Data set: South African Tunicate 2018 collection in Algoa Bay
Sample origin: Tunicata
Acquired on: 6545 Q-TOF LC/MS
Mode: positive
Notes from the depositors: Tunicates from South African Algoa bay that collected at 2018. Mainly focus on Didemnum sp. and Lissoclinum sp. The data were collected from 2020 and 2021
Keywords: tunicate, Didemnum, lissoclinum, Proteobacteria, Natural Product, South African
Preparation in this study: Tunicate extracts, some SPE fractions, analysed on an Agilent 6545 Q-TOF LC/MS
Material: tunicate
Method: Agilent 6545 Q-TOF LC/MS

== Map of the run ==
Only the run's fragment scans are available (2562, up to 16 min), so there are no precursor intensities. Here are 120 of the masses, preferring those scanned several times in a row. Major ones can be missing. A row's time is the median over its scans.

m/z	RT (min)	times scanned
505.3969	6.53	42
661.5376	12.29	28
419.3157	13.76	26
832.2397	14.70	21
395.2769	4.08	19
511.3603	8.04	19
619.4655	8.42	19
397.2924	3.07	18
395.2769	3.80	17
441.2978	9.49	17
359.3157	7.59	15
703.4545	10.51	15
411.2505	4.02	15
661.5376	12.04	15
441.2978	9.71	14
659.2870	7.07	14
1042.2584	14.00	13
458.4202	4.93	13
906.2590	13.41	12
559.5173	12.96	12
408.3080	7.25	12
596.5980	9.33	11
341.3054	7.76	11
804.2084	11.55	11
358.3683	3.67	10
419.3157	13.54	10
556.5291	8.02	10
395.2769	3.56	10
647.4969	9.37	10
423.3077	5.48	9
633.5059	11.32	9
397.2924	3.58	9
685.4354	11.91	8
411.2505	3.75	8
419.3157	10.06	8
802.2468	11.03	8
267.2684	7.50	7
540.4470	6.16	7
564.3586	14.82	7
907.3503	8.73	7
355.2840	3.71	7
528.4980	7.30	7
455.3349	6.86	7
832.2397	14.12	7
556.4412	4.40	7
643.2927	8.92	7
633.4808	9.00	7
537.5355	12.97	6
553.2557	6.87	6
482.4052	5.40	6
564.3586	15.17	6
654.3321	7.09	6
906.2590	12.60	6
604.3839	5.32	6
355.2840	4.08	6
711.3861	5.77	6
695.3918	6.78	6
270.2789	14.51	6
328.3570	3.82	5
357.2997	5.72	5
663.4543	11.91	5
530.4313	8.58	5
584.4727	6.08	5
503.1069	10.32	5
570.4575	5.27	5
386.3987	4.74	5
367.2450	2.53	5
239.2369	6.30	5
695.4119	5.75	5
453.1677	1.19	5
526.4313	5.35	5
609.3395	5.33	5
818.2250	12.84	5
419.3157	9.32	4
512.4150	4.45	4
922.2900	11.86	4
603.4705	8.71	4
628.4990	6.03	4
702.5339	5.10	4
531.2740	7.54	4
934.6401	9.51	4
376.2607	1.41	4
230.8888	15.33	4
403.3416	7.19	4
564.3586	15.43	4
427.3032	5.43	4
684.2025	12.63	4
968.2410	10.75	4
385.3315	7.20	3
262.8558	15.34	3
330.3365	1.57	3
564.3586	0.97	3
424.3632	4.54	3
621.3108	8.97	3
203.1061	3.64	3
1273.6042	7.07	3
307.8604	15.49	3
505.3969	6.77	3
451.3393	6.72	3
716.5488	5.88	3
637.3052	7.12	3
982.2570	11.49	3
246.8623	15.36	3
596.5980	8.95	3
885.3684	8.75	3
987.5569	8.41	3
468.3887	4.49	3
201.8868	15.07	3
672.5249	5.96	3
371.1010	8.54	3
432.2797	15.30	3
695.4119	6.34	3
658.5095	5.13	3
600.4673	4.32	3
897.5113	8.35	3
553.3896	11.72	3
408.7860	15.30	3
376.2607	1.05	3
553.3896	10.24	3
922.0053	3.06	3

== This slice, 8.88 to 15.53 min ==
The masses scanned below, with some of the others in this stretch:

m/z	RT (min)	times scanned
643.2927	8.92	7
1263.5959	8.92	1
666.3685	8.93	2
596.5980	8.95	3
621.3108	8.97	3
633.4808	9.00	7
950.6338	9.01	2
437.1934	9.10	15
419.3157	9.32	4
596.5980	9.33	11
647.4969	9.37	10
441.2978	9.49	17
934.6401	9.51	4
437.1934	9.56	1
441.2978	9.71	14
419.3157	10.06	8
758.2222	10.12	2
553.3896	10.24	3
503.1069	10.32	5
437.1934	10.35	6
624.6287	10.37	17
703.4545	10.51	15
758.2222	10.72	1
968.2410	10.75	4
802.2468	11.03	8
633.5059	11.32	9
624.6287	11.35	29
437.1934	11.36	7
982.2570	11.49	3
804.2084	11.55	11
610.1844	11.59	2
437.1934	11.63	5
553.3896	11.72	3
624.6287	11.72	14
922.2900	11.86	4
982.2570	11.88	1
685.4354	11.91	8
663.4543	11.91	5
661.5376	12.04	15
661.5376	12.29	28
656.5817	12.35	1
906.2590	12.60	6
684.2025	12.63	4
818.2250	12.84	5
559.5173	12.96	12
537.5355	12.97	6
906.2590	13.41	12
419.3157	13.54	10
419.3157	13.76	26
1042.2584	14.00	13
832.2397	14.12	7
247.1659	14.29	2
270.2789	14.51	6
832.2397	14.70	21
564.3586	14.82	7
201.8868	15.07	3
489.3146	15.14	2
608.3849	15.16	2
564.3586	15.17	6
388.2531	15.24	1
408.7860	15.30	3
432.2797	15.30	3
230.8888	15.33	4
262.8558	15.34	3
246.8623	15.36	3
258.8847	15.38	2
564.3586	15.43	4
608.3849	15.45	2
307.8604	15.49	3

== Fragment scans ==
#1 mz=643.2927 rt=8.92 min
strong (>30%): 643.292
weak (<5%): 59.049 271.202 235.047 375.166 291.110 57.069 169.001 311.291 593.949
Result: Ion formula probably C33H50NaO7P2+. Another ion of the same compound would help confirm this. (p = 0.79).
Peak assignments: 57.069 C4H9+; 59.049 C3H7O+; 271.202 C17H28NaO+; 643.292 precursor

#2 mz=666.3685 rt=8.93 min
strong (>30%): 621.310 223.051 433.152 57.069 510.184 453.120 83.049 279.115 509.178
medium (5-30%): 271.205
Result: Ion formula probably C31H56NO14+. The call may need more than this one scan. (p = 0.68).
Peak assignments: 57.069 C4H9+; 83.049 C5H7O+; 271.205 C19H27O+; 279.115 C22H15+; 433.152 C15H29O14+; 510.184 C20H32NO14+; 621.310 C29H49O14+ (loss of C2H7N)

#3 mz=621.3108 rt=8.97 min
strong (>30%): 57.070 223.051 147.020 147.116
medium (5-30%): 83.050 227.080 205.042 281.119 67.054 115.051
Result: Ion formula probably C33H51O7P2+. (p = 0.81).
Chance of each structure for C33H50O7P2 [M+H]+: CC(C)(C)c1ccc(OP2OCC3(CO2)COP(=O)(Oc2ccc(C(C)(C)C)cc2C(C)(C)C)OC3)c(C(C)(C)C)c1: 12%; CC(C)(C)c1ccc(OP2OCC3(CO2)COP(Oc2ccc(C(C)(C)C)cc2C(C)(C)CO)OC3)c(C(C)(C)C)c1 (in silico): 5%; CC(C)(C)c1ccc(OP2OCC3(CO2)COP(Oc2ccc(C(C)(C)CO)cc2C(C)(C)C)OC3)c(C(C)(C)C)c1 (in silico): 5%; other: 78%
Peak assignments: 57.070 C4H9+; 67.054 C5H7+; 147.020 C5H8O3P+; 147.116 C11H15+; 223.051 C11H12O3P+

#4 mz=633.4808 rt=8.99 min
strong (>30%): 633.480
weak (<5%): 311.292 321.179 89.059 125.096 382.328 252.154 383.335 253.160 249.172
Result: Low-mass fragments fit 125.096 C8H13O+, 89.059 C4H9O2+.

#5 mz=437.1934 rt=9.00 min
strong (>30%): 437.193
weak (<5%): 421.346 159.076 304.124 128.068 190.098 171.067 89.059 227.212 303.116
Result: Ion formula probably C24H30NaO6+. A better scan would help confirm this.

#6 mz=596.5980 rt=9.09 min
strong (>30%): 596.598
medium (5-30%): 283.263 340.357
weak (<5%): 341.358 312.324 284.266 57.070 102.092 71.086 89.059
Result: Ion formula probably C38H78NO3+. (p = 0.59).
Peak assignments: 57.070 C4H9+; 71.086 C5H11+; 102.092 C5H12NO+; 283.263 C18H35O2+; 312.324 C20H42NO+; 340.357 C22H46NO+; 596.598 precursor

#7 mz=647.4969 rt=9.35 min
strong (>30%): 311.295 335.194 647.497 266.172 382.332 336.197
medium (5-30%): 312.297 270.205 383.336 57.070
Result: Likely formula C36H68N2O6 ([M+Na]+, ion C36H68N2NaO6+). (p = 0.77).
Peak assignments: 57.070 C4H9+; 266.172 C13H25NNaO3+; 270.205 C15H28NO3+; 311.295 C20H39O2+; 335.194 C16H28N2NaO4+; 382.332 C23H44NO3+; 647.497 precursor

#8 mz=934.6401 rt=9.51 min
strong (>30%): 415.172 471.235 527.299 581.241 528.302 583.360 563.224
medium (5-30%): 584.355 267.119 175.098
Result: Ion formula probably C56H88NO10+. A better scan would help confirm this. (p = 0.86).
Peak assignments: 175.098 C11H13NO+•; 415.172 C23H27O7+; 471.235 C27H35O7+; 527.299 C31H43O7+; 583.360 C35H51O7+

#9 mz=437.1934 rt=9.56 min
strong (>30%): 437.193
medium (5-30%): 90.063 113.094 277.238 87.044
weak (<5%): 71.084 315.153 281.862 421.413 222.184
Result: Ion formula probably C24H30NaO6+. A better scan would help confirm this.

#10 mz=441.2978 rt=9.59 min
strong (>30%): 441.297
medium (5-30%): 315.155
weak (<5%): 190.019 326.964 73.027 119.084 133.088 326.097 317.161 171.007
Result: Likely formula C26H42O4 ([M+Na]+, ion C26H42NaO4+). (p = 0.78). Likely class: Benzene and substituted derivatives.
Peak assignments: 73.027 C3H5O2+; 119.084 C9H11+; 315.155 C17H24NaO4+; 441.297 precursor

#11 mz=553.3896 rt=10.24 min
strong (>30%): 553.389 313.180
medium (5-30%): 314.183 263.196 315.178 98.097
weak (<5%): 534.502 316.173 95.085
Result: Likely formula C30H58O5S ([M+Na]+, ion C30H58NaO5S+). (p = 0.70).
Chance of each structure for C30H58O5S [M+Na]+: Didodecyl 3,3'-sulphinylbispropionate, CCCCCCCCCCCCOC(=O)CC[S+]([O-])CCC(=O)OCCCCCCCCCCCC: 21%; other: 79%
Peak assignments: 313.180 C15H30NaO3S+; 553.389 precursor

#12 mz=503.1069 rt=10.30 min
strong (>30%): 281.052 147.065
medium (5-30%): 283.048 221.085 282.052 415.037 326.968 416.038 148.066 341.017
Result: Reads as siloxane background ion. (p = 0.95)

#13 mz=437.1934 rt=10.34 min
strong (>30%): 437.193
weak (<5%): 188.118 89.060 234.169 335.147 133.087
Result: Ion formula probably C24H30NaO6+. (p = 0.72).
Peak assignments: 188.118 C13H16O+•; 437.193 precursor

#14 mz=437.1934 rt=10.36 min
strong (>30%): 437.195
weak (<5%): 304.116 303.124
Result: Ion formula probably C24H30NaO6+. A better scan would help confirm this.

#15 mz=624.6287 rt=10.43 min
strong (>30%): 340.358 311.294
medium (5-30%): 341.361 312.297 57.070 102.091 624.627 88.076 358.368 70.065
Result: [M+H]+ of C40H81NO3; probably 2-[2-hydroxyethyl(octadecyl)amino]ethyl octadecanoate, CCCCCCCCCCCCCCCCCCN(CCO)CCOC(=O)CCCCCCCCCCCCCCCCC or a near isomer. (p = 0.71). Likely class: Fatty Acyls.
Peak assignments: 57.070 C4H9+; 70.065 C4H8N+; 88.076 C4H10NO+; 102.091 C5H12NO+; 311.294 C20H39O2+; 340.358 C22H46NO+; 358.368 C22H48NO2+; 624.627 precursor

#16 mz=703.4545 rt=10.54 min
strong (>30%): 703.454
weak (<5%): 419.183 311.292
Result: Likely formula C42H64O7 ([M+Na]+, ion C42H64NaO7+). A better scan would help confirm this. (p = 0.78).
Chance of each structure for C42H64O7 [M+Na]+: CCCCCCCCCCCCCCCCCC(=O)OCC(O)C1OC(c2ccc(C)c(C)c2)OC2COC(c3ccc(C)c(C)c3)OC21: 35%; other: 65%
Peak assignments: 419.183 C24H28NaO5+; 703.454 precursor

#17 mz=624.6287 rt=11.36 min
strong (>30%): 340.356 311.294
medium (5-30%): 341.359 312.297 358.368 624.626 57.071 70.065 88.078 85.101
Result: [M+H]+ of C40H81NO3; probably 2-[2-hydroxyethyl(octadecyl)amino]ethyl octadecanoate, CCCCCCCCCCCCCCCCCCN(CCO)CCOC(=O)CCCCCCCCCCCCCCCCC or a near isomer. (p = 0.70). Likely class: Fatty Acyls.
Peak assignments: 70.065 C4H8N+; 85.101 C6H13+; 311.294 C20H39O2+; 340.356 C22H46NO+; 358.368 C22H48NO2+; 624.626 precursor

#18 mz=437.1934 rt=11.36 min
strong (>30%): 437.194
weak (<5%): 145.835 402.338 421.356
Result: Ion formula probably C24H30NaO6+. A better scan would help confirm this.

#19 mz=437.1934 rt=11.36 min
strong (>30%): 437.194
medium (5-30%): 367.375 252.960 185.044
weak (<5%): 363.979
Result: Ion formula probably C24H30NaO6+. A better scan would help confirm this.

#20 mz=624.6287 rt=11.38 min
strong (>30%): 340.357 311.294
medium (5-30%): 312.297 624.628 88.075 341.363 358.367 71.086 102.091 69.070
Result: Tentatively 2-[2-hydroxyethyl(octadecyl)amino]ethyl octadecanoate, CCCCCCCCCCCCCCCCCCN(CCO)CCOC(=O)CCCCCCCCCCCCCCCCC or a related isomer (C40H81NO3, [M+H]+). (p = 0.70). Likely class: Fatty Acyls.
Peak assignments: 69.070 C5H9+; 71.086 C5H11+; 88.075 C4H10NO+; 102.091 C5H12NO+; 311.294 C20H39O2+; 340.357 C22H46NO+; 358.367 C22H48NO2+; 624.628 precursor

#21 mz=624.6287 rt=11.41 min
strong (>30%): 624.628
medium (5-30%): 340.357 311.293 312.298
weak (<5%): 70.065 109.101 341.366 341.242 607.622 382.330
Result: Tentatively 2-[2-hydroxyethyl(octadecyl)amino]ethyl octadecanoate, CCCCCCCCCCCCCCCCCCN(CCO)CCOC(=O)CCCCCCCCCCCCCCCCC or a related isomer (C40H81NO3, [M+H]+). (p = 0.67). Likely class: Fatty Acyls.
Peak assignments: 70.065 C4H8N+; 109.101 C8H13+; 311.293 C20H39O2+; 340.357 C22H46NO+; 624.628 precursor

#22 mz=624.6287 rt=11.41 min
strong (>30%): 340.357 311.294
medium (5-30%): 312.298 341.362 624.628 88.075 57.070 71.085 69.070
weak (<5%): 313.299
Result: Tentatively 2-[2-hydroxyethyl(octadecyl)amino]ethyl octadecanoate, CCCCCCCCCCCCCCCCCCN(CCO)CCOC(=O)CCCCCCCCCCCCCCCCC or a related isomer (C40H81NO3, [M+H]+). (p = 0.70). Likely class: Fatty Acyls.
Peak assignments: 57.070 C4H9+; 69.070 C5H9+; 71.085 C5H11+; 88.075 C4H10NO+; 311.294 C20H39O2+; 340.357 C22H46NO+; 624.628 precursor

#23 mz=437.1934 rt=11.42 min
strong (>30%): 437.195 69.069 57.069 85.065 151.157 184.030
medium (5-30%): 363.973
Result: The ion is C24H30NaO6+. A better scan would help confirm this. (p = 0.91).
Peak assignments: 57.069 C4H9+; 69.069 C5H9+; 85.065 C5H9O+; 437.195 precursor

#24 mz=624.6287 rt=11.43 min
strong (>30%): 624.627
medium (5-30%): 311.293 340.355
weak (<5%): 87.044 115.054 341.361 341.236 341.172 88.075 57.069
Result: Tentatively 2-[2-hydroxyethyl(octadecyl)amino]ethyl octadecanoate, CCCCCCCCCCCCCCCCCCN(CCO)CCOC(=O)CCCCCCCCCCCCCCCCC or a related isomer (C40H81NO3, [M+H]+). (p = 0.66). Likely class: Fatty Acyls.
Peak assignments: 57.069 C4H9+; 87.044 C4H7O2+; 88.075 C4H10NO+; 311.293 C20H39O2+; 340.355 C22H46NO+; 624.627 precursor

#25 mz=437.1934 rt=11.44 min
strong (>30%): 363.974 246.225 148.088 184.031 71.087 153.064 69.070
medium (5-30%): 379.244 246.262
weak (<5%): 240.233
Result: The ion is C24H30NaO6+. A better scan would help confirm this. Some main peaks are unassigned, so the spectrum may be mixed.

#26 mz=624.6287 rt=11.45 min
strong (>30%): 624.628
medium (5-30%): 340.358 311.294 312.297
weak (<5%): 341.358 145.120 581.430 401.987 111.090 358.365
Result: Ion formula probably C40H82NO3+. A better scan would help confirm this.

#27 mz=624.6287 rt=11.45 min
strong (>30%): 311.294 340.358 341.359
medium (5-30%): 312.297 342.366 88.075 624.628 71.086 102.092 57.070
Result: Tentatively 2-[2-hydroxyethyl(octadecyl)amino]ethyl octadecanoate, CCCCCCCCCCCCCCCCCCN(CCO)CCOC(=O)CCCCCCCCCCCCCCCCC or a related isomer (C40H81NO3, [M+H]+). (p = 0.70). Likely class: Fatty Acyls.
Peak assignments: 57.070 C4H9+; 71.086 C5H11+; 88.075 C4H10NO+; 102.092 C5H12NO+; 311.294 C20H39O2+; 340.358 C22H46NO+; 624.628 precursor

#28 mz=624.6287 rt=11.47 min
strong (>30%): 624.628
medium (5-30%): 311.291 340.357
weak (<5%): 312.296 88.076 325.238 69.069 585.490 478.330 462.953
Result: Ion formula probably C40H82NO3+.

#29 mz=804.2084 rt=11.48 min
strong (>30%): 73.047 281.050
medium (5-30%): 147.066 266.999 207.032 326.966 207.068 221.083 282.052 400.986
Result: Reads as siloxane background ion. (p = 0.95)

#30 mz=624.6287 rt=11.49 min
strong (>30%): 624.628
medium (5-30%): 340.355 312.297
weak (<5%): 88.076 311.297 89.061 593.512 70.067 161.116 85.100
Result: The ion is C40H82NO3+. A better scan would help confirm this. (p = 0.92).
Peak assignments: 88.076 C4H10NO+; 161.116 C8H17O3+; 340.355 C22H46NO+; 624.628 precursor

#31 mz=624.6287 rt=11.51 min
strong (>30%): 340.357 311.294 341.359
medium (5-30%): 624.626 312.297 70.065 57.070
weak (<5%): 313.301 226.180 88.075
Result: [M+H]+ of C40H81NO3; probably 2-[2-hydroxyethyl(octadecyl)amino]ethyl octadecanoate, CCCCCCCCCCCCCCCCCCN(CCO)CCOC(=O)CCCCCCCCCCCCCCCCC or a near isomer. (p = 0.70). Likely class: Fatty Acyls.
Peak assignments: 57.070 C4H9+; 70.065 C4H8N+; 88.075 C4H10NO+; 226.180 C13H24NO2+; 311.294 C20H39O2+; 340.357 C22H46NO+; 624.626 precursor

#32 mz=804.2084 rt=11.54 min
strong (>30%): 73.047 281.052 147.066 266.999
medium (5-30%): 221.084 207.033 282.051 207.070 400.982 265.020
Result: Reads as siloxane background ion. (p = 0.95)

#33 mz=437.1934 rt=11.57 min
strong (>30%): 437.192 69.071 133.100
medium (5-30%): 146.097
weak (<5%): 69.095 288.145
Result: Ion formula probably C24H30NaO6+. A better scan would help confirm this.

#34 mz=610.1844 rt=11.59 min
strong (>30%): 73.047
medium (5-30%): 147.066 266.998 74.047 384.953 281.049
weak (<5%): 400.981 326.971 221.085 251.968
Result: Reads as siloxane background ion. (p = 0.95)

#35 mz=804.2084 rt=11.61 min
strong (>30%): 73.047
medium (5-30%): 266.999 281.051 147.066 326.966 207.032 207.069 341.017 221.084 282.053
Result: Reads as siloxane background ion. (p = 0.95)

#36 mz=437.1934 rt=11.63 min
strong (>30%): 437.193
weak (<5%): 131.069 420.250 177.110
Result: Ion formula probably C24H30NaO6+. A better scan would help confirm this.

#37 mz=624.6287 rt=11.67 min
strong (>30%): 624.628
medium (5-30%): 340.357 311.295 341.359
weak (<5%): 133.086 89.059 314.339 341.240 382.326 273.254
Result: Tentatively 2-[2-hydroxyethyl(octadecyl)amino]ethyl octadecanoate, CCCCCCCCCCCCCCCCCCN(CCO)CCOC(=O)CCCCCCCCCCCCCCCCC or a related isomer (C40H81NO3, [M+H]+). (p = 0.65). Likely class: Fatty Acyls. A better scan would help confirm this.
Peak assignments: 311.295 C20H39O2+; 340.357 C22H46NO+; 624.628 precursor

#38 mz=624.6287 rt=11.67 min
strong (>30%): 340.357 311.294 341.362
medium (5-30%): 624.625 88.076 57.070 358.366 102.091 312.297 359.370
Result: Tentatively 2-[2-hydroxyethyl(octadecyl)amino]ethyl octadecanoate, CCCCCCCCCCCCCCCCCCN(CCO)CCOC(=O)CCCCCCCCCCCCCCCCC or a related isomer (C40H81NO3, [M+H]+). (p = 0.70). Likely class: Fatty Acyls.
Peak assignments: 57.070 C4H9+; 88.076 C4H10NO+; 102.091 C5H12NO+; 311.294 C20H39O2+; 340.357 C22H46NO+; 358.366 C22H48NO2+; 624.625 precursor

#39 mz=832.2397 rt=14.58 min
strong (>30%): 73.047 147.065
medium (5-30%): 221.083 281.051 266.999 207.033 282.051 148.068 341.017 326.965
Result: Reads as siloxane background ion. (p = 0.95)

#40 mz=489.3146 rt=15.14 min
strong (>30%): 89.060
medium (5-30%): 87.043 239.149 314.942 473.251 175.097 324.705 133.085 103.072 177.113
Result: Low-mass fragments fit 89.060 C4H9O2+, 87.043 C4H7O2+.

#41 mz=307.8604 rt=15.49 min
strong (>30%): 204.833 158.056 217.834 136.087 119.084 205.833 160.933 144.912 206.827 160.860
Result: Reads as inorganic or metal-containing ion. (p = 0.65)

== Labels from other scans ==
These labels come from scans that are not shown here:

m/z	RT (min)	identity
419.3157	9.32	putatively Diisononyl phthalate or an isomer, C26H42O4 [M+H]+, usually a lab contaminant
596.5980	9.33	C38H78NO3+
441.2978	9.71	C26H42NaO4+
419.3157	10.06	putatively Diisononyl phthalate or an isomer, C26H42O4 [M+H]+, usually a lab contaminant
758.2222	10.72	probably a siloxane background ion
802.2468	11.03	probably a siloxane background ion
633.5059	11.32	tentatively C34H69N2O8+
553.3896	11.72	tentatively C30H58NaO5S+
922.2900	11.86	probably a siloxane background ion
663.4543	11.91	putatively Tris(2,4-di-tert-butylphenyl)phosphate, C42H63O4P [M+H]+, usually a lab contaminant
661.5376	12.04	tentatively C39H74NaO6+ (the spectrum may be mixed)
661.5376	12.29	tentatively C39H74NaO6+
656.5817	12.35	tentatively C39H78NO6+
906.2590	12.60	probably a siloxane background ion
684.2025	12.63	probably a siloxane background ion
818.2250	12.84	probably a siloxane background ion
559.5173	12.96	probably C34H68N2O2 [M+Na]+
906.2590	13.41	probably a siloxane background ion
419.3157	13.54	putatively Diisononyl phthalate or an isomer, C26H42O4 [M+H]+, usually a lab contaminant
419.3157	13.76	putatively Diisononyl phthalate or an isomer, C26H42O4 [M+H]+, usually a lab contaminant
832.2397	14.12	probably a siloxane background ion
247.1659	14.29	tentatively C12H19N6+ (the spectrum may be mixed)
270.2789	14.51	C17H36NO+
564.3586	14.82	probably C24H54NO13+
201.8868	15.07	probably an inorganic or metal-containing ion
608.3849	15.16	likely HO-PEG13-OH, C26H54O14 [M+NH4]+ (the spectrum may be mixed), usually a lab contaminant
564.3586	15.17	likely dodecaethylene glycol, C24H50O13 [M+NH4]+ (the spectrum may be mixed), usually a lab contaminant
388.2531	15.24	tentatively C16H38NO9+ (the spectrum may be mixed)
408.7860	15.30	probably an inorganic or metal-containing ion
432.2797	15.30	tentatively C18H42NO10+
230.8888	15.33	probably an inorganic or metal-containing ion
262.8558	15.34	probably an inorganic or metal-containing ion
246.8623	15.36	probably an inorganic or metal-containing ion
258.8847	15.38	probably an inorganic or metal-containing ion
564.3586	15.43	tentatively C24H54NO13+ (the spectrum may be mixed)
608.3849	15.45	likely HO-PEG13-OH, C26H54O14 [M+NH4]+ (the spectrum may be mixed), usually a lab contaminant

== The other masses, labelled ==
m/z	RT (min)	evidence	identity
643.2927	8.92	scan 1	tentatively C33H50NaO7P2+
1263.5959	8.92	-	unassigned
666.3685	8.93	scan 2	tentatively C31H56NO14+
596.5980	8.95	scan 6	tentatively C38H78NO3+
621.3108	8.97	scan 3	tentatively C33H51O7P2+
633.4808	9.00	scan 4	unassigned
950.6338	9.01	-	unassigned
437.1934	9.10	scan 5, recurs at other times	tentatively C24H30NaO6+ (perhaps background, or a peak's tail)
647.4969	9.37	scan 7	probably C36H68N2O6 [M+Na]+
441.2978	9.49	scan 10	probably C26H42O4 [M+Na]+
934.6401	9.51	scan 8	tentatively C56H88NO10+
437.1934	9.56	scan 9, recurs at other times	tentatively C24H30NaO6+ (perhaps background, or a peak's tail)
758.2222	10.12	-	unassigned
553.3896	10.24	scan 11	probably C30H58O5S [M+Na]+
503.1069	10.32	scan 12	probably a siloxane background ion
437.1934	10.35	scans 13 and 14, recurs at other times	tentatively C24H30NaO6+ (perhaps background, or a peak's tail)
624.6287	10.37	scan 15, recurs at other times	likely 2-[2-hydroxyethyl(octadecyl)amino]ethyl octadecanoate or an isomer, C40H81NO3 [M+H]+, usually a lab contaminant (perhaps background, or a peak's tail)
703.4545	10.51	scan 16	probably C42H64O7 [M+Na]+
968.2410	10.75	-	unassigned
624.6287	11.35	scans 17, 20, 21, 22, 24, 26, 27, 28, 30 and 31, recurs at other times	likely 2-[2-hydroxyethyl(octadecyl)amino]ethyl octadecanoate or an isomer, C40H81NO3 [M+H]+, usually a lab contaminant (perhaps background, or a peak's tail)
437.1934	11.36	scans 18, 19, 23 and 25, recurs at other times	tentatively C24H30NaO6+ (perhaps background, or a peak's tail)
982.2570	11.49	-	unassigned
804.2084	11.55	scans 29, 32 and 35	probably a siloxane background ion
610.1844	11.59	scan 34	probably a siloxane background ion
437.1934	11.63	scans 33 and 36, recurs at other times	tentatively C24H30NaO6+ (perhaps background, or a peak's tail)
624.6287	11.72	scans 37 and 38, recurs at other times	tentatively 2-[2-hydroxyethyl(octadecyl)amino]ethyl octadecanoate or an isomer, C40H81NO3 [M+H]+, usually a lab contaminant (perhaps background, or a peak's tail)
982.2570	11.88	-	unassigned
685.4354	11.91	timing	probably [M+Na]+ of the molecule that gives 663.4543 (putatively Tris(2,4-di-tert-butylphenyl)phosphate), usually a lab contaminant
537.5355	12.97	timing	probably [M+H]+ of the molecule that gives 559.5173 (C34H68N2O2)
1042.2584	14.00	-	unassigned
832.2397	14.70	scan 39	probably a siloxane background ion
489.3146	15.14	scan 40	unassigned
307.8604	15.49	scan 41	probably an inorganic or metal-containing ion

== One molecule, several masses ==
- At 11.91 min, 2 masses probably come from one molecule, putatively Tris(2,4-di-tert-butylphenyl)phosphate (C42H63O4P), usually a lab contaminant: 663.4543 [M+H]+ and 685.4354 [M+Na]+.
- At 12.96 min, 2 masses probably come from one molecule, C34H68N2O2: 559.5173 [M+Na]+ and 537.5355 [M+H]+.